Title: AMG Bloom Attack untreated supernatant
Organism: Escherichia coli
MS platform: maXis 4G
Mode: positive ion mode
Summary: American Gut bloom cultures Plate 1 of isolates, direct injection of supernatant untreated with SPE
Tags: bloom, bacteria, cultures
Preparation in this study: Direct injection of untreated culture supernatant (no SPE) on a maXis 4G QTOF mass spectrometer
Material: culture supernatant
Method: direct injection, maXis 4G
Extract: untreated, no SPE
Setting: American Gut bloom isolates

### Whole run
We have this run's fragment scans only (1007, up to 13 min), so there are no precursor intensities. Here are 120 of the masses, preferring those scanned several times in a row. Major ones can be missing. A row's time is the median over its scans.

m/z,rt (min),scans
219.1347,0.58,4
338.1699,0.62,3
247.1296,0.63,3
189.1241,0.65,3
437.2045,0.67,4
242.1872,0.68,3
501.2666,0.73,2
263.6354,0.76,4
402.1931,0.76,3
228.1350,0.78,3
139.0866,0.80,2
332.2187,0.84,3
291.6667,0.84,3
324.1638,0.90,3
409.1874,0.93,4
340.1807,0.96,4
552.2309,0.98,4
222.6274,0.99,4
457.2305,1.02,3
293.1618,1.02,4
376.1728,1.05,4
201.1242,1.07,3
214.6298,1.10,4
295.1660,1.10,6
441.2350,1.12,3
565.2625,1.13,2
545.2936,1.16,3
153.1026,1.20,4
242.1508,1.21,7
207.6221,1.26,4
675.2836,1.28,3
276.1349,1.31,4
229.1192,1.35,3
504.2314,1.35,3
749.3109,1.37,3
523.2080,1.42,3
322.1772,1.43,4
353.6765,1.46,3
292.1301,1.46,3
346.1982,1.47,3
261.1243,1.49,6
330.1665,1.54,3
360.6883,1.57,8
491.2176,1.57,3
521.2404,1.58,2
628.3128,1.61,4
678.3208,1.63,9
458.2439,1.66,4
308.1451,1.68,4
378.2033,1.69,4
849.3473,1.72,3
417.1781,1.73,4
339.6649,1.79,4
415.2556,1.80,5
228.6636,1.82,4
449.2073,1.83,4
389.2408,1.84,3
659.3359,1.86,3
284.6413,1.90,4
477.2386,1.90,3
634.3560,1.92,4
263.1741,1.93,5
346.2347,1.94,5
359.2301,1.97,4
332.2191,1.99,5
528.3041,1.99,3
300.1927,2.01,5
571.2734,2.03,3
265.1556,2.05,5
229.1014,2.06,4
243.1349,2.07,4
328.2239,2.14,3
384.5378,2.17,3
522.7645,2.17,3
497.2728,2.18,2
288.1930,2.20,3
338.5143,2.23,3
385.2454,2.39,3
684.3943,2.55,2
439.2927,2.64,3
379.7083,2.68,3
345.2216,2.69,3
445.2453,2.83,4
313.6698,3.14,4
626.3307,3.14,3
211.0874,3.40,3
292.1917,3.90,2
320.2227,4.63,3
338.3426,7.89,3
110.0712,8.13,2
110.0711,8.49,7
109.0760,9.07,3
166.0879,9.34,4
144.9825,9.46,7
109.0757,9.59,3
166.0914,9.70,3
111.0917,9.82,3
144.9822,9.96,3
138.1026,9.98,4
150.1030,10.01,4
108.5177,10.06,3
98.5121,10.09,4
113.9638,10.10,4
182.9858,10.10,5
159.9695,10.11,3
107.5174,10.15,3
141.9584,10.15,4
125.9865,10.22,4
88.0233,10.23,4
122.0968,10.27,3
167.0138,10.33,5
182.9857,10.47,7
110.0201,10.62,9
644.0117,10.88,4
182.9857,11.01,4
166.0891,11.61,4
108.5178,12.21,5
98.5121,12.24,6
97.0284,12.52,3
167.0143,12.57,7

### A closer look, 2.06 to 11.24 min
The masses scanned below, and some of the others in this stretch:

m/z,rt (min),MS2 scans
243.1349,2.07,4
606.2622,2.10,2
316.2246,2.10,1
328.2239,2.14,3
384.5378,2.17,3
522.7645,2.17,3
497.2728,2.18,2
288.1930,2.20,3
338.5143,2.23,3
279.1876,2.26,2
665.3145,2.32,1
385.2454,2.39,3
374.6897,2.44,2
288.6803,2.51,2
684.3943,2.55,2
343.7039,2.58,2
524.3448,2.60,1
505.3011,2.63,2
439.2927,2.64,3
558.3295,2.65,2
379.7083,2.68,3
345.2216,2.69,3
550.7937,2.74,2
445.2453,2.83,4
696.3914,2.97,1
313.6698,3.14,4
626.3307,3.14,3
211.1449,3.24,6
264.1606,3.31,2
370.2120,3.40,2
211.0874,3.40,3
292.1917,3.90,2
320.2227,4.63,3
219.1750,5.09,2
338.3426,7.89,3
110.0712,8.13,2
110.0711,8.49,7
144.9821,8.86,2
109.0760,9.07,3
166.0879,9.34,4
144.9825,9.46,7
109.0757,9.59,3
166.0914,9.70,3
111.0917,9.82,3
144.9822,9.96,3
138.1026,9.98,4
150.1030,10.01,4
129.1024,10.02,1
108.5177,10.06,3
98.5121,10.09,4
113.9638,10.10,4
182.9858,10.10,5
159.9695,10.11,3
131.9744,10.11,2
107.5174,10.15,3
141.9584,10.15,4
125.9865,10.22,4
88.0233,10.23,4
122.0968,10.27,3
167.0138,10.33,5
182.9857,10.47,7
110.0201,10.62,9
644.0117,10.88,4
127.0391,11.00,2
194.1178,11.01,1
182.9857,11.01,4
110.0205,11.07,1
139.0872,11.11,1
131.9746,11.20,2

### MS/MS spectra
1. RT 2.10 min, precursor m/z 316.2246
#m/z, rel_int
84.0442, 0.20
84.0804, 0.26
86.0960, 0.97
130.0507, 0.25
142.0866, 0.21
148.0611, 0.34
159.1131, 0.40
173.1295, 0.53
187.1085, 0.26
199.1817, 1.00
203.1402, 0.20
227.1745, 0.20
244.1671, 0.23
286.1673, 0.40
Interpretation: Likely formula C15H29N3O4 ([M+H]+, ion C15H30N3O4+). This scan alone may not settle the call. (p = 0.81).
Peak assignments:
  84.0442 C4H6NO+
  84.0804 C5H10N+
  86.0960 C5H12N+
  130.0507 C5H8NO3+
  142.0866 C7H12NO2+
  148.0611 C5H10NO4+
  159.1131 C7H15N2O2+
  173.1295 C8H17N2O2+
  187.1085 C8H15N2O3+
  199.1817 C11H23N2O+
  203.1402 C9H19N2O3+
  227.1745 C12H23N2O2+

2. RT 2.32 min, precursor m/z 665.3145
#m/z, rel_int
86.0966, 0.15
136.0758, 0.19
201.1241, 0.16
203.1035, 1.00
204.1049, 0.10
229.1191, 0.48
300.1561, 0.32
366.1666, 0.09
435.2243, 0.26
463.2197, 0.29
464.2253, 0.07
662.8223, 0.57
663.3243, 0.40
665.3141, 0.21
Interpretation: Likely formula C30H44N6O11 ([M+H]+, ion C30H45N6O11+). (p = 0.94). Class: Polypeptides.
Peak assignments:
  86.0966 C5H12N+
  136.0758 C8H10NO+
  201.1241 C9H17N2O3+
  300.1561 C13H22N3O5+
  366.1666 C17H24N3O6+
  665.3141 C30H45N6O11+ (precursor)

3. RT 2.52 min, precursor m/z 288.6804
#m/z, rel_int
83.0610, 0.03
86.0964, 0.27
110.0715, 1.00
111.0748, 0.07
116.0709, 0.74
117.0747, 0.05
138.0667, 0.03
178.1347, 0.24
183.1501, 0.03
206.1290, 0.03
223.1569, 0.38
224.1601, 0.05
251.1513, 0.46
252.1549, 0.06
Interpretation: Fragments with one fitting formula: 86.0964 C5H12N+. Often a marker: 86.0964 (leucine or isoleucine immonium); isomers are possible. No formula scored well. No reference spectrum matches.

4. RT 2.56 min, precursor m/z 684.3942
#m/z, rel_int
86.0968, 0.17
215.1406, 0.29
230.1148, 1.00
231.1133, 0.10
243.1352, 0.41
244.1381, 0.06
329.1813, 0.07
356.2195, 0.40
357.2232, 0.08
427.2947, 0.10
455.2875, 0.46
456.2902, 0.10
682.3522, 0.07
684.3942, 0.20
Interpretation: Likely formula C31H53N7O10 ([M+H]+, ion C31H54N7O10+). (p = 0.92). Class: Carboxylic acids and derivatives.
Peak assignments:
  86.0968 C5H12N+
  215.1406 C10H19N2O3+
  231.1133 C13H15N2O2+
  684.3942 C31H54N7O10+ (precursor)

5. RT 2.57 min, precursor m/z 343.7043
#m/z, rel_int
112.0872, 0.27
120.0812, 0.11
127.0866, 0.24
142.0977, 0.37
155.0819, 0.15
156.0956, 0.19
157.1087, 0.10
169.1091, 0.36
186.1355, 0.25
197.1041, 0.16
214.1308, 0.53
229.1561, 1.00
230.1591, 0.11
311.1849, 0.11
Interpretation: Fragments with one fitting formula: 120.0812 C8H10N+. No formula scored well. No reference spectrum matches.

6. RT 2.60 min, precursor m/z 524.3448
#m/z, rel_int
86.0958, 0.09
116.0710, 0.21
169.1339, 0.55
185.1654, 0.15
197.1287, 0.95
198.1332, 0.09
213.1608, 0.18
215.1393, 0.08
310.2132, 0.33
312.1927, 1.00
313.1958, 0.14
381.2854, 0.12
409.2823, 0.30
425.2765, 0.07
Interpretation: Likely formula C26H45N5O6 ([M+H]+, ion C26H46N5O6+). (p = 0.97). Class: Polypeptides.
Peak assignments:
  86.0958 C5H12N+
  116.0710 C5H10NO2+
  169.1339 C9H17N2O+
  185.1654 C10H21N2O+
  197.1287 C10H17N2O2+
  213.1608 C11H21N2O2+
  215.1393 C10H19N2O3+
  310.2132 C16H28N3O3+
  312.1927 C15H26N3O4+
  381.2854 C20H37N4O3+
  409.2823 C21H37N4O4+
  425.2765 C21H37N4O5+
Possible structures for C26H45N5O6 [M+H]+ (probability):
  45% CC(C)CC(NC(=O)C(N)C(C)C)C(=O)N1CCCC1C(=O)NC(C(=O)N1CCCC1C(=O)O)C(C)C
  5% CCC(C)C(NC(=O)C(N)C(C)C)C(=O)N1CCCC1C(=O)NC(C(=O)N1CCCC1C(=O)O)C(C)C (in silico)
  50% other

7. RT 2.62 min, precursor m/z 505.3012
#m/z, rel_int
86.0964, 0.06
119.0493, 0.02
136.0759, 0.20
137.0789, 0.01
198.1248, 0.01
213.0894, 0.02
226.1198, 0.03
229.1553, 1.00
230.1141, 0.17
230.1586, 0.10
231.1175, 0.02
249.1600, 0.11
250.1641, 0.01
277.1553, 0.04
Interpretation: Likely formula C26H40N4O6 ([M+H]+, ion C26H41N4O6+). (p = 0.89).
Peak assignments:
  86.0964 C5H12N+
  136.0759 C8H10NO+
  229.1553 C11H21N2O3+
  230.1141 C9H16N3O4+
  249.1600 C14H21N2O2+
  277.1553 C15H21N2O3+

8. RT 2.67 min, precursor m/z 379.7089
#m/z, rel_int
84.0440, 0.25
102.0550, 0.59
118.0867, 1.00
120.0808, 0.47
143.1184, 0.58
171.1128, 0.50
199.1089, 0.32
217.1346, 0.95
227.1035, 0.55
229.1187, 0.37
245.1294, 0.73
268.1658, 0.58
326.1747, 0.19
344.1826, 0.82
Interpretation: Fragments with one fitting formula: 143.1184 C7H15N2O+, 120.0808 C8H10N+, 118.0867 C5H12NO2+, 102.0550 C4H8NO2+, 84.0440 C4H6NO+. Often a marker: 120.0808 (phenylalanine immonium), 84.0440 (glutamate or glutamine fragment); isomers are possible. No formula scored well. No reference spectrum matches.

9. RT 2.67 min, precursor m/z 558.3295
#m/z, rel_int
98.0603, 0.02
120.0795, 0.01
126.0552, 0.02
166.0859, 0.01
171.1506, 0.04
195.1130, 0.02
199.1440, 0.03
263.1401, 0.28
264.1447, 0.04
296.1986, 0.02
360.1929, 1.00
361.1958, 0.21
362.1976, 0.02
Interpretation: Likely CC(C)C(N)C(=O)NC(C(=O)N1CCCC1C(=O)N1CCCC1C(=O)NC(Cc1ccccc1)C(=O)O)C(C)C or a close isomer (C29H43N5O6, [M+H]+). (p = 0.79). Class: Polypeptides.
Peak assignments:
  263.1401 C14H19N2O3+
  360.1929 C19H26N3O4+

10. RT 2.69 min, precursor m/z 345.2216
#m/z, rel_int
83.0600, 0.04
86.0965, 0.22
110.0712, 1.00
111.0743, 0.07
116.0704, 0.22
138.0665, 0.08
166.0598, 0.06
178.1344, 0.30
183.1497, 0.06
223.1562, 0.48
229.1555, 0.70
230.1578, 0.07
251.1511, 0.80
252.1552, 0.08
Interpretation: Likely magnesium adduct ion: MgC13H34N2O5Na+. (p = 0.51)

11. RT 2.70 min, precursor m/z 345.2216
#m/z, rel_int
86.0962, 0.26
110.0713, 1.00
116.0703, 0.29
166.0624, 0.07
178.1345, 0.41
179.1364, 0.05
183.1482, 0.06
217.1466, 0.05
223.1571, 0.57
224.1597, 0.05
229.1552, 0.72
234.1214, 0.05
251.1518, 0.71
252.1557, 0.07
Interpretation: Fragments with one fitting formula: 116.0703 C5H10NO2+, 86.0962 C5H12N+. Often a marker: 86.0962 (leucine or isoleucine immonium); isomers are possible. No formula scored well. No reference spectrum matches.

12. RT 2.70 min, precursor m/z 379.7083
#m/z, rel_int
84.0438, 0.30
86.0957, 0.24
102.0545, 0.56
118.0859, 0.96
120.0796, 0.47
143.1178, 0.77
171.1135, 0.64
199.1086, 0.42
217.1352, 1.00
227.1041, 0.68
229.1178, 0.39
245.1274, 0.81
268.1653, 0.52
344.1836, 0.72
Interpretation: Fragments with one fitting formula: 118.0859 C5H12NO2+, 102.0545 C4H8NO2+, 86.0957 C5H12N+, 84.0438 C4H6NO+. Often a marker: 86.0957 (leucine or isoleucine immonium), 84.0438 (glutamate or glutamine fragment); isomers are possible. No formula scored well. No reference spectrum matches.

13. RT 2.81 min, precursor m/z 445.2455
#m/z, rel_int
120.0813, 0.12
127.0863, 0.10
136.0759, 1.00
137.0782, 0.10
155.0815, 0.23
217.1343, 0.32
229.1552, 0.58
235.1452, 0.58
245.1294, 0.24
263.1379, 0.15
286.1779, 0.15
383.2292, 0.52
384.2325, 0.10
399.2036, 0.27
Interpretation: Precursor loses C2H6O to 399.2036. Fragments with one fitting formula: 120.0813 C8H10N+. Candidate ion formulas, none certain: C23H33N4O5+ 0.08. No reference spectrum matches.

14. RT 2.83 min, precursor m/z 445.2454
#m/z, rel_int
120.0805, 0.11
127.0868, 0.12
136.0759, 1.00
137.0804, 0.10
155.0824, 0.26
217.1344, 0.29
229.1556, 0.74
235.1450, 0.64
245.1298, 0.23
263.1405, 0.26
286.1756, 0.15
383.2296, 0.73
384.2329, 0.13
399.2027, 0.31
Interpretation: Precursor loses C2H6O to 399.2027. Fragments with one fitting formula: 120.0805 C8H10N+. Candidate ion formulas, none certain: C23H33N4O5+ 0.14. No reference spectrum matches.

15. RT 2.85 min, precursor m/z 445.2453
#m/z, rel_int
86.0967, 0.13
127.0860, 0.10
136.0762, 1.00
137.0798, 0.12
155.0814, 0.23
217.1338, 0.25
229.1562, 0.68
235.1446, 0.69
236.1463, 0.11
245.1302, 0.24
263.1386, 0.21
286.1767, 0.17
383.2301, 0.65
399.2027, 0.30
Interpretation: Precursor loses C2H6O to 399.2027. Fragments with one fitting formula: 136.0762 C8H10NO+, 86.0967 C5H12N+. Often a marker: 136.0762 (tyrosine immonium); isomers are possible. Candidate ion formulas, none certain: C23H33N4O5+ 0.10. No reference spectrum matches.

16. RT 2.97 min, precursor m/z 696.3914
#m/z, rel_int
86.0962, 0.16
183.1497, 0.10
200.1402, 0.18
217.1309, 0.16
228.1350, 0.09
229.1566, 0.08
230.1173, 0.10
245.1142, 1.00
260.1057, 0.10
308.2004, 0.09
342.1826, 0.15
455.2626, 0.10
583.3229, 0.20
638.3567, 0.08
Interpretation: Fragments with one fitting formula: 86.0962 C5H12N+. Often a marker: 86.0962 (leucine or isoleucine immonium); isomers are possible. No formula scored well. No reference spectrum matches.

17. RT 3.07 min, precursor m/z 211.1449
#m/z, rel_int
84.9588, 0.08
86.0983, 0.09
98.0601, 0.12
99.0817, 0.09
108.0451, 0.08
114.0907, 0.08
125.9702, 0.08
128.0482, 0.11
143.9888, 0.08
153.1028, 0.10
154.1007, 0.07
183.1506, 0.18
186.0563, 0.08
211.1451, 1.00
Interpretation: Tentatively Cyclo(proline-leucine), CC(C)CC1NC(=O)C2CCCN2C1=O or a related isomer (C11H18N2O2, [M+H]+).

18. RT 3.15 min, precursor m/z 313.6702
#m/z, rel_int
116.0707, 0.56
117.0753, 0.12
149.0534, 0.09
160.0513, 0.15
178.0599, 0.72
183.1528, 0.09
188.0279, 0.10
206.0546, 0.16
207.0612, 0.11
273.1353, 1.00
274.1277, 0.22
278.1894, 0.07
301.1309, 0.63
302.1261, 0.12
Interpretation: No formula scored well. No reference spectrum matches.

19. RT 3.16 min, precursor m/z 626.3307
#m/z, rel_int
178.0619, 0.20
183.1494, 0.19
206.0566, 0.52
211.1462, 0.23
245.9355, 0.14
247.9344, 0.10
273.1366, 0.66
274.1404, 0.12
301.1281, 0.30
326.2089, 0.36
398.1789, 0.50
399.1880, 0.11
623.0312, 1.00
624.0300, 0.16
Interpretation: Likely formula C31H43N7O7 ([M+H]+, ion C31H44N7O7+). (p = 0.90). Class: Carboxylic acids and derivatives. This scan alone may not settle the call.
Peak assignments:
  178.0619 C8H8N3O2+
  183.1494 C10H19N2O+
  206.0566 C9H8N3O3+
  398.1789 C15H24N7O6+
  399.1880 C17H27N4O7+

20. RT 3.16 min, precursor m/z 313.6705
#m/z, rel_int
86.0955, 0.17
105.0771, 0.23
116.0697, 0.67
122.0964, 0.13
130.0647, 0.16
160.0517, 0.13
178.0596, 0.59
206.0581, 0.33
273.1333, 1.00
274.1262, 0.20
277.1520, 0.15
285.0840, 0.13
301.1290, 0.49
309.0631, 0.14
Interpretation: Fragments with one fitting formula: 86.0955 C5H12N+. Often a marker: 86.0955 (leucine or isoleucine immonium); isomers are possible. No formula scored well. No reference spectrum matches.

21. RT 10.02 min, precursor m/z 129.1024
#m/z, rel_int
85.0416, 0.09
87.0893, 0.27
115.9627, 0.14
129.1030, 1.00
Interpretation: The ion is C6H13N2O+. This scan alone may not settle the call.

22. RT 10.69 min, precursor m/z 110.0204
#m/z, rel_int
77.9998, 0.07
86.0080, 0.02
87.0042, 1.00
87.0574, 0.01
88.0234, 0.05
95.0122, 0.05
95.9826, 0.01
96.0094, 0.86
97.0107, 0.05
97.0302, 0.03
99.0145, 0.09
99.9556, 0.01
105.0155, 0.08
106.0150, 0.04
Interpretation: Reads as inorganic or metal-containing ion. This scan alone may not settle the call. (p = 0.90)

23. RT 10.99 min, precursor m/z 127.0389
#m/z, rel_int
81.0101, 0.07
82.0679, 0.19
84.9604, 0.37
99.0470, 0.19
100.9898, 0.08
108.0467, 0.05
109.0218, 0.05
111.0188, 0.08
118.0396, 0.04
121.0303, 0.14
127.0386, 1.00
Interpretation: Ion formula probably C6H7O3+. This scan alone may not settle the call.

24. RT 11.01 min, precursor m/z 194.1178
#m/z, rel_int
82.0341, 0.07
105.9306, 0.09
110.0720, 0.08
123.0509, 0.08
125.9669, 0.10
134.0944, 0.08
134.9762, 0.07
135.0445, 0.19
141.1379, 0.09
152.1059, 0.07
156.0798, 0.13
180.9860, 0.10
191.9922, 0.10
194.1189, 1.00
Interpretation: Ion formula probably C11H16NO2+.

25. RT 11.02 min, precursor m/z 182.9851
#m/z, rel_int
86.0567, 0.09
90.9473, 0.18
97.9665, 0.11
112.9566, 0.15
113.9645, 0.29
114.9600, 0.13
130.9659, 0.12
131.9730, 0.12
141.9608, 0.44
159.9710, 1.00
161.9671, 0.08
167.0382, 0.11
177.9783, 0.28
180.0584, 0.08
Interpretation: Reads as inorganic or metal-containing ion. This scan alone may not settle the call. (p = 0.78)

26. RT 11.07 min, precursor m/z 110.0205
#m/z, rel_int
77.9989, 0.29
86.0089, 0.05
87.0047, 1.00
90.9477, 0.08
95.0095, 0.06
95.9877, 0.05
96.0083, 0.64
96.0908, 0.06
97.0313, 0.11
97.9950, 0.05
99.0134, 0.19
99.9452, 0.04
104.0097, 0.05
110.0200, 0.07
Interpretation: Reads as inorganic or metal-containing ion. This scan alone may not settle the call. (p = 0.90)

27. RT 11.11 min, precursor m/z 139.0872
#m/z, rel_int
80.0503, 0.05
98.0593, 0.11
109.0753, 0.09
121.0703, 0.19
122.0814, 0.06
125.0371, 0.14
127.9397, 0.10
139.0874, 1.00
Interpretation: Ion formula probably C7H11N2O+.

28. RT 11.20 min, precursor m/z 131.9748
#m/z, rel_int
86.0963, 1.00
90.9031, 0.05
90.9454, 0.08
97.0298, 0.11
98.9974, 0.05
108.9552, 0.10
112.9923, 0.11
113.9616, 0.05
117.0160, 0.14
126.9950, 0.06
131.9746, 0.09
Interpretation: Likely iron adduct ion: FeC2H6NO2+. This scan alone may not settle the call. (p = 0.93)

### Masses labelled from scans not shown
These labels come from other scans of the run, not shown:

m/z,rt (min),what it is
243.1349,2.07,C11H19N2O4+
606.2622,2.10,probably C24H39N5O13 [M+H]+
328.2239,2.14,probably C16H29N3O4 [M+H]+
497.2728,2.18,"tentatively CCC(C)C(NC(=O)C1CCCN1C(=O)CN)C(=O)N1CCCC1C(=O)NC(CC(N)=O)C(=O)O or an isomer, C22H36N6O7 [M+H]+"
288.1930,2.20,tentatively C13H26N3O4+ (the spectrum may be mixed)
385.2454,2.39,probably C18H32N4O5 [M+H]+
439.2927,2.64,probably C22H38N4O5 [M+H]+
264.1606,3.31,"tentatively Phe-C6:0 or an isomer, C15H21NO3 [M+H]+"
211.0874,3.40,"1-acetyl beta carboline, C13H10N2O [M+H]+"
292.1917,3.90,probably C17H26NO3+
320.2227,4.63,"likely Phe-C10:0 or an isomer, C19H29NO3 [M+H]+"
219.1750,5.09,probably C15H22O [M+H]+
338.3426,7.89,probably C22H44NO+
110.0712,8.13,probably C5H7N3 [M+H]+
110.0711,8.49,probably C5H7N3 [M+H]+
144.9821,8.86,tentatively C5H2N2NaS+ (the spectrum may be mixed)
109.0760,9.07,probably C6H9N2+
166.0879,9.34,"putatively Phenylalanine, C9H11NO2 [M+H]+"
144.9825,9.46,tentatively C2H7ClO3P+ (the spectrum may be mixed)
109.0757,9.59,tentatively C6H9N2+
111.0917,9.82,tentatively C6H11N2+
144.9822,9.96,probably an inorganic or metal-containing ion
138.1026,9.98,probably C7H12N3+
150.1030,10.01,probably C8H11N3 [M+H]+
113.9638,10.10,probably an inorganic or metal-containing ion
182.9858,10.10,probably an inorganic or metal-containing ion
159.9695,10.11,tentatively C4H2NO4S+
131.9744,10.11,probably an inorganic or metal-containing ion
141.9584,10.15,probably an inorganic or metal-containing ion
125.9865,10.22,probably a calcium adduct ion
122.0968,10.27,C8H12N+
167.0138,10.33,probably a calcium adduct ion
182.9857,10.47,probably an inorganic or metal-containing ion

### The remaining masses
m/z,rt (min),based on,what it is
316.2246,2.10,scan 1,probably C15H29N3O4 [M+H]+
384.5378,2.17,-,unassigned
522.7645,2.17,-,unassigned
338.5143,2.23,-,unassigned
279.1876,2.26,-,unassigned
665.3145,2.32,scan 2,probably C30H44N6O11 [M+H]+
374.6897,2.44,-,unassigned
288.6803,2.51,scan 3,unassigned
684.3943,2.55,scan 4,probably C31H53N7O10 [M+H]+
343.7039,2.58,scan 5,unassigned
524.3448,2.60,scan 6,probably C26H45N5O6 [M+H]+
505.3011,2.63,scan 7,probably C26H40N4O6 [M+H]+
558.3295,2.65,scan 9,"likely CC(C)C(N)C(=O)NC(C(=O)N1CCCC1C(=O)N1CCCC1C(=O)NC(Cc1ccccc1)C(=O)O)C(C)C or an isomer, C29H43N5O6 [M+H]+"
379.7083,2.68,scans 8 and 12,unassigned
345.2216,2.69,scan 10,probably a magnesium adduct ion
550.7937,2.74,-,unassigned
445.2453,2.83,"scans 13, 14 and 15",unassigned
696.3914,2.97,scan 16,unassigned
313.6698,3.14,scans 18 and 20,unassigned
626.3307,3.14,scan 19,probably C31H43N7O7 [M+H]+
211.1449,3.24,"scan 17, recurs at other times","tentatively Cyclo(proline-leucine) or an isomer, C11H18N2O2 [M+H]+ (perhaps background, or a peak's tail)"
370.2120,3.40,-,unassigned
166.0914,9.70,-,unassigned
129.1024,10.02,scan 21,probably C6H13N2O+
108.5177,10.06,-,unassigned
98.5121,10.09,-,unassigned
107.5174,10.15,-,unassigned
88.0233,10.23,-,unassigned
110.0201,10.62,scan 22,probably an inorganic or metal-containing ion
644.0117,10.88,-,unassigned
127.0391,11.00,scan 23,tentatively C6H7O3+
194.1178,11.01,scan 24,tentatively C11H16NO2+
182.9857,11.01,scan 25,probably an inorganic or metal-containing ion
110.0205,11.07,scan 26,probably an inorganic or metal-containing ion
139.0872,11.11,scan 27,tentatively C7H11N2O+
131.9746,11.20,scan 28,probably an iron adduct ion